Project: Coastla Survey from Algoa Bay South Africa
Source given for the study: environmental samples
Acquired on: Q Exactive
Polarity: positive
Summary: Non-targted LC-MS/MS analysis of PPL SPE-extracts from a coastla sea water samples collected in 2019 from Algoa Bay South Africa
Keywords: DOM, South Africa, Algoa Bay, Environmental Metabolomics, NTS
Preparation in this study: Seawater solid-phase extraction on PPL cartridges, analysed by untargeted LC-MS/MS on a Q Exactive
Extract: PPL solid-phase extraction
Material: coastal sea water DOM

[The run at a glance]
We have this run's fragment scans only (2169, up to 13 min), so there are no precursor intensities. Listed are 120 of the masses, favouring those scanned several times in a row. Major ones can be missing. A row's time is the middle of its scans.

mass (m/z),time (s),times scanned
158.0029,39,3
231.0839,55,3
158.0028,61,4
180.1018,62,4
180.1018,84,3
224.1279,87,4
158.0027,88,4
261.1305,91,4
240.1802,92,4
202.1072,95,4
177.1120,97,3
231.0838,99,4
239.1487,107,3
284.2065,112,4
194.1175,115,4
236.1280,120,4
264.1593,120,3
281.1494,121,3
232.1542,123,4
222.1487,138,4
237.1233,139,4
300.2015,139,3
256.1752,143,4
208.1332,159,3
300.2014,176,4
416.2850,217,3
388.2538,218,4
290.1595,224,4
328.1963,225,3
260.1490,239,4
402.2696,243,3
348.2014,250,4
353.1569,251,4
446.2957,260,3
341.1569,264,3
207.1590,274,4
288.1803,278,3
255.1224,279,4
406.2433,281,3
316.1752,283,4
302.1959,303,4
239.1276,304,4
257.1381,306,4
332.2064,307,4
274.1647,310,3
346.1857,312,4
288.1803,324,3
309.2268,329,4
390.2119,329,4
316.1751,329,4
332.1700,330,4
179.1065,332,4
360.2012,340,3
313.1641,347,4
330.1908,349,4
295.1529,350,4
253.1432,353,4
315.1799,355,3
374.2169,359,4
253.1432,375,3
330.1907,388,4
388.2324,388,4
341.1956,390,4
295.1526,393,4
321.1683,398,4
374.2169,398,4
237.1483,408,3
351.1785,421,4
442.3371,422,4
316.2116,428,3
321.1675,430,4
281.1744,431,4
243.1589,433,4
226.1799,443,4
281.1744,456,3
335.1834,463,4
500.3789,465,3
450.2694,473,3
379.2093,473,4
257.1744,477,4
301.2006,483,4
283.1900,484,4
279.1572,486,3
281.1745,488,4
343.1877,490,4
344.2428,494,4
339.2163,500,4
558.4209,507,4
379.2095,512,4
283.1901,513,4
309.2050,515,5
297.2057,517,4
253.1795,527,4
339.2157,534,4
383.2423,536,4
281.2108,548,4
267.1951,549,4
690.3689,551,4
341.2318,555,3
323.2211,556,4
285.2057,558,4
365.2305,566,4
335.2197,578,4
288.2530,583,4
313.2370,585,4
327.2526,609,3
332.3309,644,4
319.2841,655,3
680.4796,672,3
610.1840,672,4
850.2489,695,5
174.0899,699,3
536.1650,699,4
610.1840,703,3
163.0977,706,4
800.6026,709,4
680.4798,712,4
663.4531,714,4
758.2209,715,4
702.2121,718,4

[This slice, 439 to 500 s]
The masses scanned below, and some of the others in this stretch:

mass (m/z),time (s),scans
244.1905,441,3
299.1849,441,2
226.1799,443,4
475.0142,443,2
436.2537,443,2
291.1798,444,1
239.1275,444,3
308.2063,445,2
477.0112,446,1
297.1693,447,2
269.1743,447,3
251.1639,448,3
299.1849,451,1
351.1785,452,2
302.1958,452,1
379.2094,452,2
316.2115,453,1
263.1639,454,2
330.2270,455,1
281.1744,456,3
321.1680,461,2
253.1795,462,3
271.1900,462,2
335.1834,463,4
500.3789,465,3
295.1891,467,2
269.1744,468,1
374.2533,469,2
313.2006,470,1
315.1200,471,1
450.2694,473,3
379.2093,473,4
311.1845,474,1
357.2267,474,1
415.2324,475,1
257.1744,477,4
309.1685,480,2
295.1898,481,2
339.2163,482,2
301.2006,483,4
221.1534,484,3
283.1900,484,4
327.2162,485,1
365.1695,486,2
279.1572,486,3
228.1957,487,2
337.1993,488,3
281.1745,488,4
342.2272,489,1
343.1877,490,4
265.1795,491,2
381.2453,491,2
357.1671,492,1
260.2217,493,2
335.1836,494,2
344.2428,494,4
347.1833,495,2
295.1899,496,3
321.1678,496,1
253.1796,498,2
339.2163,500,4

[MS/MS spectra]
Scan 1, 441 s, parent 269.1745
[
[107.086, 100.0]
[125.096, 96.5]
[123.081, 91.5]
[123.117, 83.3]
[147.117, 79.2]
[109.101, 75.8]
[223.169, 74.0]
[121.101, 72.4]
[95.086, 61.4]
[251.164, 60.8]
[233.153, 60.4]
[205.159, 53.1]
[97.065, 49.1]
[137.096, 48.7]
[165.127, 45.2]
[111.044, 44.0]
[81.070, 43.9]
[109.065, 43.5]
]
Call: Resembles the [M+H-H2O]+ spectrum of Dihydroartemisinin (CC1CCC2C(C)C(O)OC3OC4(C)CCC1C32OO4, m/z 267.1591); the precursor differs by +H2. That gives C15H25O4+. Most simply two more hydrogens (a reduced form), position undetermined. The link is tentative.
Fragment ions:
251.164 = C15H23O3+ (H2O lost)
233.153 = C15H21O2+ (2 H2O lost)
223.169 = C14H23O2+ (CH2O2 lost)
205.159 = C14H21O+ (CH2O2 + H2O lost)
165.127 = C11H17O+
147.117 = C11H15+
125.096 = C8H13O+
123.117 = C9H15+
109.101 = C8H13+
109.065 = C7H9O+
107.086 = C8H11+
97.065 = C6H9O+
95.086 = C7H11+
81.070 = C6H9+

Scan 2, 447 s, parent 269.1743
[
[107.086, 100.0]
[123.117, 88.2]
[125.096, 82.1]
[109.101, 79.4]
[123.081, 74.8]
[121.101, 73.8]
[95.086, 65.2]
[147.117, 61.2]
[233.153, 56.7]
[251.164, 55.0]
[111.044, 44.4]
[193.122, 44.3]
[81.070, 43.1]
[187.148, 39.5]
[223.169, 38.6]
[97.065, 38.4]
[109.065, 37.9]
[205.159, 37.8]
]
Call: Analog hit: Dihydroartemisinin | CC1CCC2C(C)C(O)OC3OC4(C)CCC1C32OO4 | [M+H-H2O]+ | delta +2.0157 | +H2. Ion formula C15H25O4+. Likely change: two more hydrogens (a reduced form). The scaffold is a hypothesis.
Fragment ions:
251.164 = C15H23O3+ (H2O lost)
233.153 = C15H21O2+ (2 H2O lost)
223.169 = C14H23O2+ (CH2O2 lost)
205.159 = C14H21O+ (CH2O2 + H2O lost)
193.122 = C12H17O2+ (C3H8O2 lost)
187.148 = C14H19+
147.117 = C11H15+
125.096 = C8H13O+
123.117 = C9H15+
109.101 = C8H13+
109.065 = C7H9O+
107.086 = C8H11+
97.065 = C6H9O+
95.086 = C7H11+
81.070 = C6H9+

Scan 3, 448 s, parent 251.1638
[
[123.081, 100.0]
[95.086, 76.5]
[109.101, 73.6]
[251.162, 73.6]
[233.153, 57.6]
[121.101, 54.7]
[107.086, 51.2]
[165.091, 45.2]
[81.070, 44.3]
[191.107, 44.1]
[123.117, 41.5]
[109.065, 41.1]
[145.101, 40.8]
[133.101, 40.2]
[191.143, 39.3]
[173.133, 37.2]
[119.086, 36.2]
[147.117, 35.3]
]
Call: The ion is C15H23O3+.
Fragment ions:
251.162 = C15H23O3+ (precursor)
233.153 = C15H21O2+ (H2O lost)
191.143 = C13H19O+ (C2H4O2 lost)
191.107 = C12H15O2+ (C3H8O lost)
173.133 = C13H17+ (C2H6O3 lost)
165.091 = C10H13O2+ (C5H10O lost)
147.117 = C11H15+
145.101 = C11H13+
133.101 = C10H13+
123.117 = C9H15+
119.086 = C9H11+
109.101 = C8H13+
109.065 = C7H9O+
107.086 = C8H11+
95.086 = C7H11+
81.070 = C6H9+

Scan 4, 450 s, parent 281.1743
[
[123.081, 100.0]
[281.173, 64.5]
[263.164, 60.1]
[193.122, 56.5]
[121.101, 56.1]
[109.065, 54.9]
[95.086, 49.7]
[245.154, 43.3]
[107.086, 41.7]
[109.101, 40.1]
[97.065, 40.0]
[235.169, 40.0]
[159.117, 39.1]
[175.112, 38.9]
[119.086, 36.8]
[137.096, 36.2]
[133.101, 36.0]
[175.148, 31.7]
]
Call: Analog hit: 5-hydroxyculmorin | CC1(C)C(O)CCC2(C)C3C(O)CC2(C)C(O)C31 | [M+H-H2O]+ | delta +43.9898 | +CO2. That gives C16H25O4+. The link is tentative.
Fragment ions:
281.173 = C16H25O4+ (precursor)
263.164 = C16H23O3+ (H2O lost)
245.154 = C16H21O2+ (2 H2O lost)
235.169 = C15H23O2+ (CH2O2 lost)
193.122 = C12H17O2+ (C4H8O2 lost)
175.148 = C13H19+
159.117 = C12H15+
133.101 = C10H13+
119.086 = C9H11+
109.101 = C8H13+
109.065 = C7H9O+
107.086 = C8H11+
97.065 = C6H9O+
95.086 = C7H11+

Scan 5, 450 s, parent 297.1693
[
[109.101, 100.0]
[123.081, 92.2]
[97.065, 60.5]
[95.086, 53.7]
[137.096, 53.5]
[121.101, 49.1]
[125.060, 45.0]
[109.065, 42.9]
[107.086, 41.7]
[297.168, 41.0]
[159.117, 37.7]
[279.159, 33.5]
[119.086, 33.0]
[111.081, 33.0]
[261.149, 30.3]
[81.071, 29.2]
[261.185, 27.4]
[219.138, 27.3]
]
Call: The ion is C16H25O5+.
Fragment ions:
297.168 = C16H25O5+ (precursor)
279.159 = C16H23O4+ (H2O lost)
261.149 = C16H21O3+ (2 H2O lost)
219.138 = C14H19O2+ (C2H6O3 lost)
159.117 = C12H15+
125.060 = C7H9O2+
119.086 = C9H11+
111.081 = C7H11O+
109.101 = C8H13+
109.065 = C7H9O+
107.086 = C8H11+
97.065 = C6H9O+
95.086 = C7H11+
81.071 = C6H9+

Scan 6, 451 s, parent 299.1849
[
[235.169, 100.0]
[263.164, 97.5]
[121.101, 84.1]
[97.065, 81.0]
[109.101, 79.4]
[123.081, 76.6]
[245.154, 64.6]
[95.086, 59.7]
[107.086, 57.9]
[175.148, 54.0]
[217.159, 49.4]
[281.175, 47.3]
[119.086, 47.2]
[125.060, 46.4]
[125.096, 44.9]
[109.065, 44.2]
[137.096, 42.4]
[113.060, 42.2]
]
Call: The ion is C16H27O5+.
Fragment ions:
281.175 = C16H25O4+ (H2O lost)
263.164 = C16H23O3+ (2 H2O lost)
245.154 = C16H21O2+ (3 H2O lost)
235.169 = C15H23O2+ (CH2O2 + H2O lost)
217.159 = C15H21O+
175.148 = C13H19+
125.096 = C8H13O+
125.060 = C7H9O2+
119.086 = C9H11+
113.060 = C6H9O2+
109.101 = C8H13+
109.065 = C7H9O+
107.086 = C8H11+
97.065 = C6H9O+
95.086 = C7H11+

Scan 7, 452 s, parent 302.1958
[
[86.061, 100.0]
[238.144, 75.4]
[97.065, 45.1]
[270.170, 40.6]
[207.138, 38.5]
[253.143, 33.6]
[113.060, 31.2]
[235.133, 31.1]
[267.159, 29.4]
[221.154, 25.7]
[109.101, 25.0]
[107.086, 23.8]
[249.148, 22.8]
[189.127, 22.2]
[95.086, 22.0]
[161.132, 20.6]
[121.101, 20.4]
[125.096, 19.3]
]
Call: The ion is C15H28NO5+.
Fragment ions:
270.170 = C14H24NO4+ (CH4O lost)
267.159 = C15H23O4+ (H2O + NH3 lost)
253.143 = C14H21O4+
249.148 = C15H21O3+ (2 H2O + NH3 lost)
238.144 = C13H20NO3+
235.133 = C14H19O3+
221.154 = C14H21O2+
207.138 = C13H19O2+
189.127 = C13H17O+
161.132 = C12H17+
125.096 = C8H13O+
113.060 = C6H9O2+
109.101 = C8H13+
107.086 = C8H11+
97.065 = C6H9O+
95.086 = C7H11+

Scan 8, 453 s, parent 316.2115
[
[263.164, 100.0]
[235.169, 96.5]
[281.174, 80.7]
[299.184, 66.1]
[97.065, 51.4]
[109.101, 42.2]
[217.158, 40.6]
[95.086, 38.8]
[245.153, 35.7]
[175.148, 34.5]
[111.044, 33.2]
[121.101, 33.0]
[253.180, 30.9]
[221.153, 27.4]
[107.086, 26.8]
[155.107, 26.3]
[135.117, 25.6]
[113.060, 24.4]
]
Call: The ion is C16H30NO5+.
Fragment ions:
281.174 = C16H25O4+ (H2O + NH3 lost)
263.164 = C16H23O3+ (2 H2O + NH3 lost)
253.180 = C15H25O3+ (CH5NO2 lost)
245.153 = C16H21O2+
235.169 = C15H23O2+
221.153 = C14H21O2+
217.158 = C15H21O+
175.148 = C13H19+
155.107 = C9H15O2+
135.117 = C10H15+
113.060 = C6H9O2+
111.044 = C6H7O2+
109.101 = C8H13+
107.086 = C8H11+
97.065 = C6H9O+
95.086 = C7H11+

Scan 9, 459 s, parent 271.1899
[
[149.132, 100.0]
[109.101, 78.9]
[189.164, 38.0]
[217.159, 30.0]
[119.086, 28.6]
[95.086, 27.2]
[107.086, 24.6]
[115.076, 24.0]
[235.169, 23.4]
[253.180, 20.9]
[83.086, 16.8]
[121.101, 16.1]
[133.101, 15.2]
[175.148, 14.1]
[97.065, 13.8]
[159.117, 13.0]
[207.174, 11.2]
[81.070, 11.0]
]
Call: The ion is C15H27O4+.
Fragment ions:
253.180 = C15H25O3+ (H2O lost)
235.169 = C15H23O2+ (2 H2O lost)
217.159 = C15H21O+ (3 H2O lost)
207.174 = C14H23O+ (CH2O2 + H2O lost)
189.164 = C14H21+
175.148 = C13H19+
159.117 = C12H15+
149.132 = C11H17+
133.101 = C10H13+
119.086 = C9H11+
115.076 = C6H11O2+
109.101 = C8H13+
107.086 = C8H11+
97.065 = C6H9O+
95.086 = C7H11+
83.086 = C6H11+
81.070 = C6H9+

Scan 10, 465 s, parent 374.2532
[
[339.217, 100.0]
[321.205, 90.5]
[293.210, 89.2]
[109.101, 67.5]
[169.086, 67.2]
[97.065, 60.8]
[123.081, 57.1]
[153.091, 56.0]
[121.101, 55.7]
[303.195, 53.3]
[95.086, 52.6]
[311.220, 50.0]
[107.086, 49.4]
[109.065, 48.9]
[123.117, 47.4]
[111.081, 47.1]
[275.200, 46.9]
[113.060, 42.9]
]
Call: Likely formula C19H32O6 ([M+NH4]+, ion C19H36NO6+).
Possible structures for C19H32O6 [M+NH4]+ (probability):
CC1(CCCCCCCCCCC(=O)O)CC2(C)OC(=O)CC2OO1 (in silico) 8%
something else 92%
Fragment ions:
339.217 = C19H31O5+ (H2O + NH3 lost)
303.195 = C19H27O3+
275.200 = C18H27O2+
169.086 = C9H13O3+
153.091 = C9H13O2+
123.117 = C9H15+
113.060 = C6H9O2+
111.081 = C7H11O+
109.101 = C8H13+
109.065 = C7H9O+
107.086 = C8H11+
97.065 = C6H9O+
95.086 = C7H11+

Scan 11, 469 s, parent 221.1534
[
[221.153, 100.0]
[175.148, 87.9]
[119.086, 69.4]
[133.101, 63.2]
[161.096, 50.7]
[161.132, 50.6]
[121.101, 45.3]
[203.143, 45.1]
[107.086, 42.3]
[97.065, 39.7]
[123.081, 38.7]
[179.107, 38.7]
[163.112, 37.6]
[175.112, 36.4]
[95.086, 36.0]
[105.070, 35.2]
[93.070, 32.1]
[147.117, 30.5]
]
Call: The ion is C14H21O2+.
Fragment ions:
221.153 = C14H21O2+ (precursor)
203.143 = C14H19O+ (H2O lost)
179.107 = C11H15O2+ (C3H6 lost)
175.148 = C13H19+ (CH2O2 lost)
175.112 = C12H15O+ (C2H6O lost)
163.112 = C11H15O+ (C3H6O lost)
161.132 = C12H17+ (C2H4O2 lost)
161.096 = C11H13O+ (C3H8O lost)
147.117 = C11H15+ (C3H6O2 lost)
133.101 = C10H13+ (C4H8O2 lost)
119.086 = C9H11+
107.086 = C8H11+
105.070 = C8H9+
97.065 = C6H9O+
95.086 = C7H11+
93.070 = C7H9+

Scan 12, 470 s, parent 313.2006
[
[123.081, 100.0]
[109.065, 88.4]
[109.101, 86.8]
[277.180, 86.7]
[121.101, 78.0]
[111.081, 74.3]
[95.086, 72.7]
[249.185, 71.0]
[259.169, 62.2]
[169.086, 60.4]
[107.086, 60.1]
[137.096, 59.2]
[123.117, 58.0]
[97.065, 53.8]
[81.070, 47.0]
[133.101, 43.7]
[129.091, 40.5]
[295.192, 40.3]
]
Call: The ion is C17H29O5+.
Fragment ions:
295.192 = C17H27O4+ (H2O lost)
277.180 = C17H25O3+ (2 H2O lost)
259.169 = C17H23O2+ (3 H2O lost)
249.185 = C16H25O2+ (CH2O2 + H2O lost)
169.086 = C9H13O3+
133.101 = C10H13+
129.091 = C7H13O2+
123.117 = C9H15+
111.081 = C7H11O+
109.101 = C8H13+
109.065 = C7H9O+
107.086 = C8H11+
97.065 = C6H9O+
95.086 = C7H11+
81.070 = C6H9+

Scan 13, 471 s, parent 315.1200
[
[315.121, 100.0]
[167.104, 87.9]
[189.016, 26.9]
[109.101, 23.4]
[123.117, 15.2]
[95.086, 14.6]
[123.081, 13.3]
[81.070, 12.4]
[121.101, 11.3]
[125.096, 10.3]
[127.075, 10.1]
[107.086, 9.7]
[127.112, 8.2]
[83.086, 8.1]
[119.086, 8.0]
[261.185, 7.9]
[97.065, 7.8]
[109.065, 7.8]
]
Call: Best ion formula, uncertain: C16H20NaO5+.
Fragment ions:
315.121 = C16H20NaO5+ (precursor)
189.016 = C8H6NaO4+
167.104 = C8H16NaO2+
127.112 = C8H15O+
127.075 = C7H11O2+
125.096 = C8H13O+
123.117 = C9H15+
119.086 = C9H11+
109.101 = C8H13+
109.065 = C7H9O+
107.086 = C8H11+
97.065 = C6H9O+
95.086 = C7H11+
83.086 = C6H11+
81.070 = C6H9+

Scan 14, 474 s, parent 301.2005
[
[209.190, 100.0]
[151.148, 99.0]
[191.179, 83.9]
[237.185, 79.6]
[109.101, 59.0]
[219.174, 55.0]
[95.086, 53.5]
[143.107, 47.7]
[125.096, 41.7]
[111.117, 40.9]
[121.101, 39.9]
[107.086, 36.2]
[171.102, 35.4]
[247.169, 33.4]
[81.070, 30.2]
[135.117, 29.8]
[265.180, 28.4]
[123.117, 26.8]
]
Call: Likely formula C16H28O5 ([M+H]+, ion C16H29O5+).
Fragment ions:
265.180 = C16H25O3+ (2 H2O lost)
247.169 = C16H23O2+ (3 H2O lost)
237.185 = C15H25O2+ (CH2O2 + H2O lost)
219.174 = C15H23O+
209.190 = C14H25O+ (C2H4O4 lost)
191.179 = C14H23+
171.102 = C9H15O3+
151.148 = C11H19+
143.107 = C8H15O2+
135.117 = C10H15+
125.096 = C8H13O+
123.117 = C9H15+
111.117 = C8H15+
109.101 = C8H13+
107.086 = C8H11+
95.086 = C7H11+
81.070 = C6H9+

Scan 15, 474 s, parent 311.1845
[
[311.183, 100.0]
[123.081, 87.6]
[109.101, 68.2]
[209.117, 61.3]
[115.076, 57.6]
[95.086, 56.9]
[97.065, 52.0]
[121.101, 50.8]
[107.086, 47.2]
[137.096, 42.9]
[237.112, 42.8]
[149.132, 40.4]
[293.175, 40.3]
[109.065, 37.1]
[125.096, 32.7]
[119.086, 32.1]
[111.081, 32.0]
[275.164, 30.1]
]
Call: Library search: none. Formula: undetermined. Mass differences fit H2O to 293.175, 2 H2O to 275.164, C6H10O5 to 149.132. Low-mass fragments fit 149.132 C11H17+, 125.096 C8H13O+, 119.086 C9H11+, 115.076 C6H11O2+, 111.081 C7H11O+, 109.101 C8H13+, 109.065 C7H9O+, 107.086 C8H11+, 97.065 C6H9O+, 95.086 C7H11+.

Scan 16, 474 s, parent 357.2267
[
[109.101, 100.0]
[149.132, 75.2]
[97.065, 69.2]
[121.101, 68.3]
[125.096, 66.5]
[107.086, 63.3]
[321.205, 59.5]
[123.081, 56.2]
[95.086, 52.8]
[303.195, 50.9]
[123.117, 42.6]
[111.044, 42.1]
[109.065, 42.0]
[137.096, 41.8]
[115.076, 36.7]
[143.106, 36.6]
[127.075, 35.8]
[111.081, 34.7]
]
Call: The ion is C19H33O6+.
Fragment ions:
303.195 = C19H27O3+ (3 H2O lost)
149.132 = C11H17+
143.106 = C8H15O2+
127.075 = C7H11O2+
125.096 = C8H13O+
123.117 = C9H15+
115.076 = C6H11O2+
111.081 = C7H11O+
111.044 = C6H7O2+
109.101 = C8H13+
109.065 = C7H9O+
107.086 = C8H11+
97.065 = C6H9O+
95.086 = C7H11+

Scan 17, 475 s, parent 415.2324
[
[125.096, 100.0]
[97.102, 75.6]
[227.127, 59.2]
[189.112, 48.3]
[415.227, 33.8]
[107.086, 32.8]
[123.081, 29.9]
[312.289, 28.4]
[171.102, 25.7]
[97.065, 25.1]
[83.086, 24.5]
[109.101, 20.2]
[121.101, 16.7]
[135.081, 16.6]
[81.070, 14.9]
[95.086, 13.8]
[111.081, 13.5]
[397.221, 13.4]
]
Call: The ion is C21H35O8+.
Fragment ions:
227.127 = C12H19O4+
189.112 = C9H17O4+
171.102 = C9H15O3+
135.081 = C9H11O+
125.096 = C8H13O+
111.081 = C7H11O+
109.101 = C8H13+
107.086 = C8H11+
97.102 = C7H13+
97.065 = C6H9O+
95.086 = C7H11+
83.086 = C6H11+
81.070 = C6H9+

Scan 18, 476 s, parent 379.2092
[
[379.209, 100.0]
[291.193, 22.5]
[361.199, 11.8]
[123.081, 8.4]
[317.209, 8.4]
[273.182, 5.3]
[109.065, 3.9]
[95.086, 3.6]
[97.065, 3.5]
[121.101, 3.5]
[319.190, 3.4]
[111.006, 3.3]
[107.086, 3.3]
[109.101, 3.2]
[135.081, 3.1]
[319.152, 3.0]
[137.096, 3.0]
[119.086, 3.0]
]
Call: Elutes with scan 10, and the two masses fit one molecule, C19H32O6, as [M+NH4]+ there and [M+Na]+ here. That would make the ion C19H32NaO6+.
Fragment ions:
379.209 = C19H32NaO6+ (precursor)
361.199 = C19H30NaO5+ (H2O lost)
319.190 = C17H28NaO4+ (C2H4O2 lost)
319.152 = C16H24NaO5+ (C3H8O lost)
317.209 = C18H30NaO3+ (CH2O3 lost)
291.193 = C16H28NaO3+ (C3H4O3 lost)
273.182 = C16H26NaO2+
135.081 = C9H11O+
119.086 = C9H11+
111.006 = C3H4NaO3+
109.101 = C8H13+
109.065 = C7H9O+
107.086 = C8H11+
97.065 = C6H9O+
95.086 = C7H11+

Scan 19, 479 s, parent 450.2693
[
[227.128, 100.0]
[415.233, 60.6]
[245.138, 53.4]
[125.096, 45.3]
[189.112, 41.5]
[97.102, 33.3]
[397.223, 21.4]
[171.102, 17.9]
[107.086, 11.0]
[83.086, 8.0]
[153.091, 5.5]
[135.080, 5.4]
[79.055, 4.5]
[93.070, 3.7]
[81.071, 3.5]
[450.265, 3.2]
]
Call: Best ion formula, uncertain: C21H40NO9+.
Fragment ions:
415.233 = C21H35O8+ (H2O + NH3 lost)
397.223 = C21H33O7+ (2 H2O + NH3 lost)
245.138 = C12H21O5+
227.128 = C12H19O4+
189.112 = C9H17O4+
171.102 = C9H15O3+
153.091 = C9H13O2+
135.080 = C9H11O+
125.096 = C8H13O+
107.086 = C8H11+
97.102 = C7H13+
83.086 = C6H11+
79.055 = C6H7+

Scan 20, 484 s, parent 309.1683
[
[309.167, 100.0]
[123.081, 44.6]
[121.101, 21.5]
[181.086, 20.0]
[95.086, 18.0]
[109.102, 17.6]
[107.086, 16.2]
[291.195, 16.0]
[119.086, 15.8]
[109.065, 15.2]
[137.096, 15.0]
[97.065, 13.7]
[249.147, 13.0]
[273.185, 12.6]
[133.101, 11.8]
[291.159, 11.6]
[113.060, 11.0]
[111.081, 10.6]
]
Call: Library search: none. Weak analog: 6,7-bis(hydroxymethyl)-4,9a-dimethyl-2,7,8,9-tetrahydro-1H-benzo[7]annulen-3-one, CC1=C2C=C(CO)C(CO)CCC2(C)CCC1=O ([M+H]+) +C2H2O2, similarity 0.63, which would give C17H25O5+. Formula: undetermined. Mass differences fit H2O to 291.159, C2H4O2 to 249.147. Low-mass fragments fit 133.101 C10H13+, 119.086 C9H11+, 113.060 C6H9O2+, 111.081 C7H11O+, 109.102 C8H13+, 109.065 C7H9O+, 107.086 C8H11+, 97.065 C6H9O+, 95.086 C7H11+.

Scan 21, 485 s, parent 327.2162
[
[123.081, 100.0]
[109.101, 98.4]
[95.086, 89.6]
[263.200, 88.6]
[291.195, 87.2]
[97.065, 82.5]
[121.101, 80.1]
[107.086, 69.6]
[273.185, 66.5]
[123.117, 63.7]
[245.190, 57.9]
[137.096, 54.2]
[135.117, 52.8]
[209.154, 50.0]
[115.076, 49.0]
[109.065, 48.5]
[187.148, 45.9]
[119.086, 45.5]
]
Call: The ion is C18H31O5+.
Fragment ions:
291.195 = C18H27O3+ (2 H2O lost)
273.185 = C18H25O2+ (3 H2O lost)
263.200 = C17H27O2+ (CH2O2 + H2O lost)
245.190 = C17H25O+
209.154 = C13H21O2+
135.117 = C10H15+
123.117 = C9H15+
119.086 = C9H11+
115.076 = C6H11O2+
109.101 = C8H13+
109.065 = C7H9O+
107.086 = C8H11+
97.065 = C6H9O+
95.086 = C7H11+

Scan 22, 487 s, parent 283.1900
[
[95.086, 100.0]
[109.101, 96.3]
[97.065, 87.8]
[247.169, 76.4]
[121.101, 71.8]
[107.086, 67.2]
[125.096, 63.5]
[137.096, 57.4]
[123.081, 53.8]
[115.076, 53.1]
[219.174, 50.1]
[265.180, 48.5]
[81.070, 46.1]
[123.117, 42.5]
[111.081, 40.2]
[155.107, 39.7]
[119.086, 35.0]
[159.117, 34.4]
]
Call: This mass peaks at the same time as that of scan 14, and the two masses fit one molecule, C16H28O5, as [M+H]+ there and [M+H-H2O]+ here. The ion is then C16H27O4+.
Fragment ions:
265.180 = C16H25O3+ (H2O lost)
247.169 = C16H23O2+ (2 H2O lost)
219.174 = C15H23O+ (CH2O2 + H2O lost)
155.107 = C9H15O2+
125.096 = C8H13O+
123.117 = C9H15+
119.086 = C9H11+
115.076 = C6H11O2+
111.081 = C7H11O+
109.101 = C8H13+
107.086 = C8H11+
97.065 = C6H9O+
95.086 = C7H11+
81.070 = C6H9+

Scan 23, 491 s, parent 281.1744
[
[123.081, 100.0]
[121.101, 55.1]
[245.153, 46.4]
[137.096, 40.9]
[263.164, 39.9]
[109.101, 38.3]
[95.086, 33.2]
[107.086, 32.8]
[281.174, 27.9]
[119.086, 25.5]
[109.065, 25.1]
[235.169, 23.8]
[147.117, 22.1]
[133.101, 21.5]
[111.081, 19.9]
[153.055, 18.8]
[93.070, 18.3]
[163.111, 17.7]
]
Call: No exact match. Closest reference: Dihydroartemisinin, CC1CCC2C(C)C(O)OC3OC4(C)CCC1C32OO4 ([M+H-H2O]+ 267.1591), shifted by +14.0157 (+CH2). That gives C16H25O4+. Treat the relationship as a lead only.
Fragment ions:
281.174 = C16H25O4+ (precursor)
263.164 = C16H23O3+ (H2O lost)
245.153 = C16H21O2+ (2 H2O lost)
235.169 = C15H23O2+ (CH2O2 lost)
163.111 = C11H15O+
147.117 = C11H15+
133.101 = C10H13+
119.086 = C9H11+
111.081 = C7H11O+
109.101 = C8H13+
109.065 = C7H9O+
107.086 = C8H11+
95.086 = C7H11+
93.070 = C7H9+

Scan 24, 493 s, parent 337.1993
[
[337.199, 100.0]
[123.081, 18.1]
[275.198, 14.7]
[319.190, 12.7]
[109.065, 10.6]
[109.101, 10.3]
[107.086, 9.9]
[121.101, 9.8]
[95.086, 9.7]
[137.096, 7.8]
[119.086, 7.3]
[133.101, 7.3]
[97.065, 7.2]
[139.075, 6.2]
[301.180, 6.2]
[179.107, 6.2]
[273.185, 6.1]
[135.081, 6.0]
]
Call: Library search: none. Formula: undetermined. Mass differences fit H2O to 319.190. Low-mass fragments fit 135.081 C9H11O+, 133.101 C10H13+, 119.086 C9H11+, 109.101 C8H13+, 109.065 C7H9O+, 107.086 C8H11+, 97.065 C6H9O+, 95.086 C7H11+.

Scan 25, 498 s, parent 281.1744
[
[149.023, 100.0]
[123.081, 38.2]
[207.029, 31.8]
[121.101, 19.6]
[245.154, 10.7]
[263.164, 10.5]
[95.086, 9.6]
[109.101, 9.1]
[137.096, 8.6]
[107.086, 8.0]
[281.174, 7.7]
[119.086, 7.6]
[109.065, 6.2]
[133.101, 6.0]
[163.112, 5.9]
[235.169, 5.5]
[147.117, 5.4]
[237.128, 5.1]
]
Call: The ion is C16H25O4+.
Fragment ions:
281.174 = C16H25O4+ (precursor)
263.164 = C16H23O3+ (H2O lost)
245.154 = C16H21O2+ (2 H2O lost)
235.169 = C15H23O2+ (CH2O2 lost)
163.112 = C11H15O+
149.023 = C8H5O3+
147.117 = C11H15+
133.101 = C10H13+
119.086 = C9H11+
109.101 = C8H13+
109.065 = C7H9O+
107.086 = C8H11+
95.086 = C7H11+

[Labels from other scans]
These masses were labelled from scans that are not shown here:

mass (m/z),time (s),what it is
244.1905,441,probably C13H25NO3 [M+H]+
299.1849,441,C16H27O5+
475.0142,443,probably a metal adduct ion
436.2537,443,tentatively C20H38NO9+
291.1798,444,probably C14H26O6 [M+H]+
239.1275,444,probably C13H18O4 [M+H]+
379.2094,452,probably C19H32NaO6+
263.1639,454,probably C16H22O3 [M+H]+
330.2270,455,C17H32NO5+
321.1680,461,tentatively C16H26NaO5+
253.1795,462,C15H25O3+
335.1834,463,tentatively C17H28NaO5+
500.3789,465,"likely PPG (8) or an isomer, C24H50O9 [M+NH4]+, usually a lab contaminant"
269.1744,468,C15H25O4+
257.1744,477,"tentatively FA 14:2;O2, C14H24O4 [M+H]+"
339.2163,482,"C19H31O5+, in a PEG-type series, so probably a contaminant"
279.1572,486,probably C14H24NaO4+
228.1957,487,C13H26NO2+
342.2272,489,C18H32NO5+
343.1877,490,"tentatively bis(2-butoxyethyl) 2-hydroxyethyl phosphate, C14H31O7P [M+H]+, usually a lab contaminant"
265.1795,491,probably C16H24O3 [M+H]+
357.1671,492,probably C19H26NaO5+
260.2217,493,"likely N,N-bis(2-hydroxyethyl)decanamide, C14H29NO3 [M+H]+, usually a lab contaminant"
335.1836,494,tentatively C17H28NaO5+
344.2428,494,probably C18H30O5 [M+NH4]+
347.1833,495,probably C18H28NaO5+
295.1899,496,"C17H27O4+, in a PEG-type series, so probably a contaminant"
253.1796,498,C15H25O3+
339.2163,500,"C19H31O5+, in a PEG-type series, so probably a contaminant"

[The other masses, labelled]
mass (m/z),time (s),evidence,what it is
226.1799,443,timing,probably [M+H-H2O]+ of the molecule that gives 244.1905 (C13H25NO3)
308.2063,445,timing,probably [M+NH4]+ of the molecule that gives 291.1798 (C14H26O6)
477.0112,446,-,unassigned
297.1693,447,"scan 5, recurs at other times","C16H25O5+ (perhaps background, or a peak's tail)"
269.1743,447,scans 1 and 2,C15H25O4+
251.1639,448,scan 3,"C15H23O3+, in a PEG-type series, so probably a contaminant"
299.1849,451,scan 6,C16H27O5+
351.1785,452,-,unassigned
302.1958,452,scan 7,C15H28NO5+
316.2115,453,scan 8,C16H30NO5+
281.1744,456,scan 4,C16H25O4+
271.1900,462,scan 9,C15H27O4+
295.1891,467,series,"likely an ethoxylated polymer, in a series with steps of C2H4O"
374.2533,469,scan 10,probably C19H32O6 [M+NH4]+
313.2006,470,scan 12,C17H29O5+
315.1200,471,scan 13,tentatively C16H20NaO5+
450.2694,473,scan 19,tentatively C21H40NO9+
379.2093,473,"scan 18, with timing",probably [M+Na]+ of the molecule that gives 374.2533 (C19H32O6)
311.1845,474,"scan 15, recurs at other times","unassigned (perhaps background, or a peak's tail)"
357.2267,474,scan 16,C19H33O6+
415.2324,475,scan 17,C21H35O8+
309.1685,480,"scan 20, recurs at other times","unassigned (perhaps background, or a peak's tail)"
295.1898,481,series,"likely an ethoxylated polymer, in a series with steps of C2H4O"
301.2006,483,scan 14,probably C16H28O5 [M+H]+
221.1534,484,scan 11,C14H21O2+
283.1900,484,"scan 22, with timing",probably [M+H-H2O]+ of the molecule that gives 301.2006 (C16H28O5)
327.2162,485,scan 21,C18H31O5+
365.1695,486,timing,"probably [M+Na]+ of the molecule that gives 343.1877 (tentatively bis(2-butoxyethyl) 2-hydroxyethyl phosphate), usually a lab contaminant"
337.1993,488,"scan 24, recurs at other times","unassigned (perhaps background, or a peak's tail)"
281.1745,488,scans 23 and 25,C16H25O4+
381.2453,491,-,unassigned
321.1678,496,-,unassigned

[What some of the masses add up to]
- At 441 s, 2 masses probably come from one molecule, C13H25NO3: 244.1905 [M+H]+ and 226.1799 [M+H-H2O]+.
- At 444 s, 2 masses probably come from one molecule, C14H26O6: 291.1798 [M+H]+ and 308.2063 [M+NH4]+.
- At 469 s, 2 masses probably come from one molecule, C19H32O6: 374.2533 [M+NH4]+ and 379.2093 [M+Na]+.
- At 483 s, 2 masses probably come from one molecule, C16H28O5: 301.2006 [M+H]+ and 283.1900 [M+H-H2O]+.
- At 490 s, 2 masses probably come from one molecule, tentatively bis(2-butoxyethyl) 2-hydroxyethyl phosphate (C14H31O7P), usually a lab contaminant: 343.1877 [M+H]+ and 365.1695 [M+Na]+.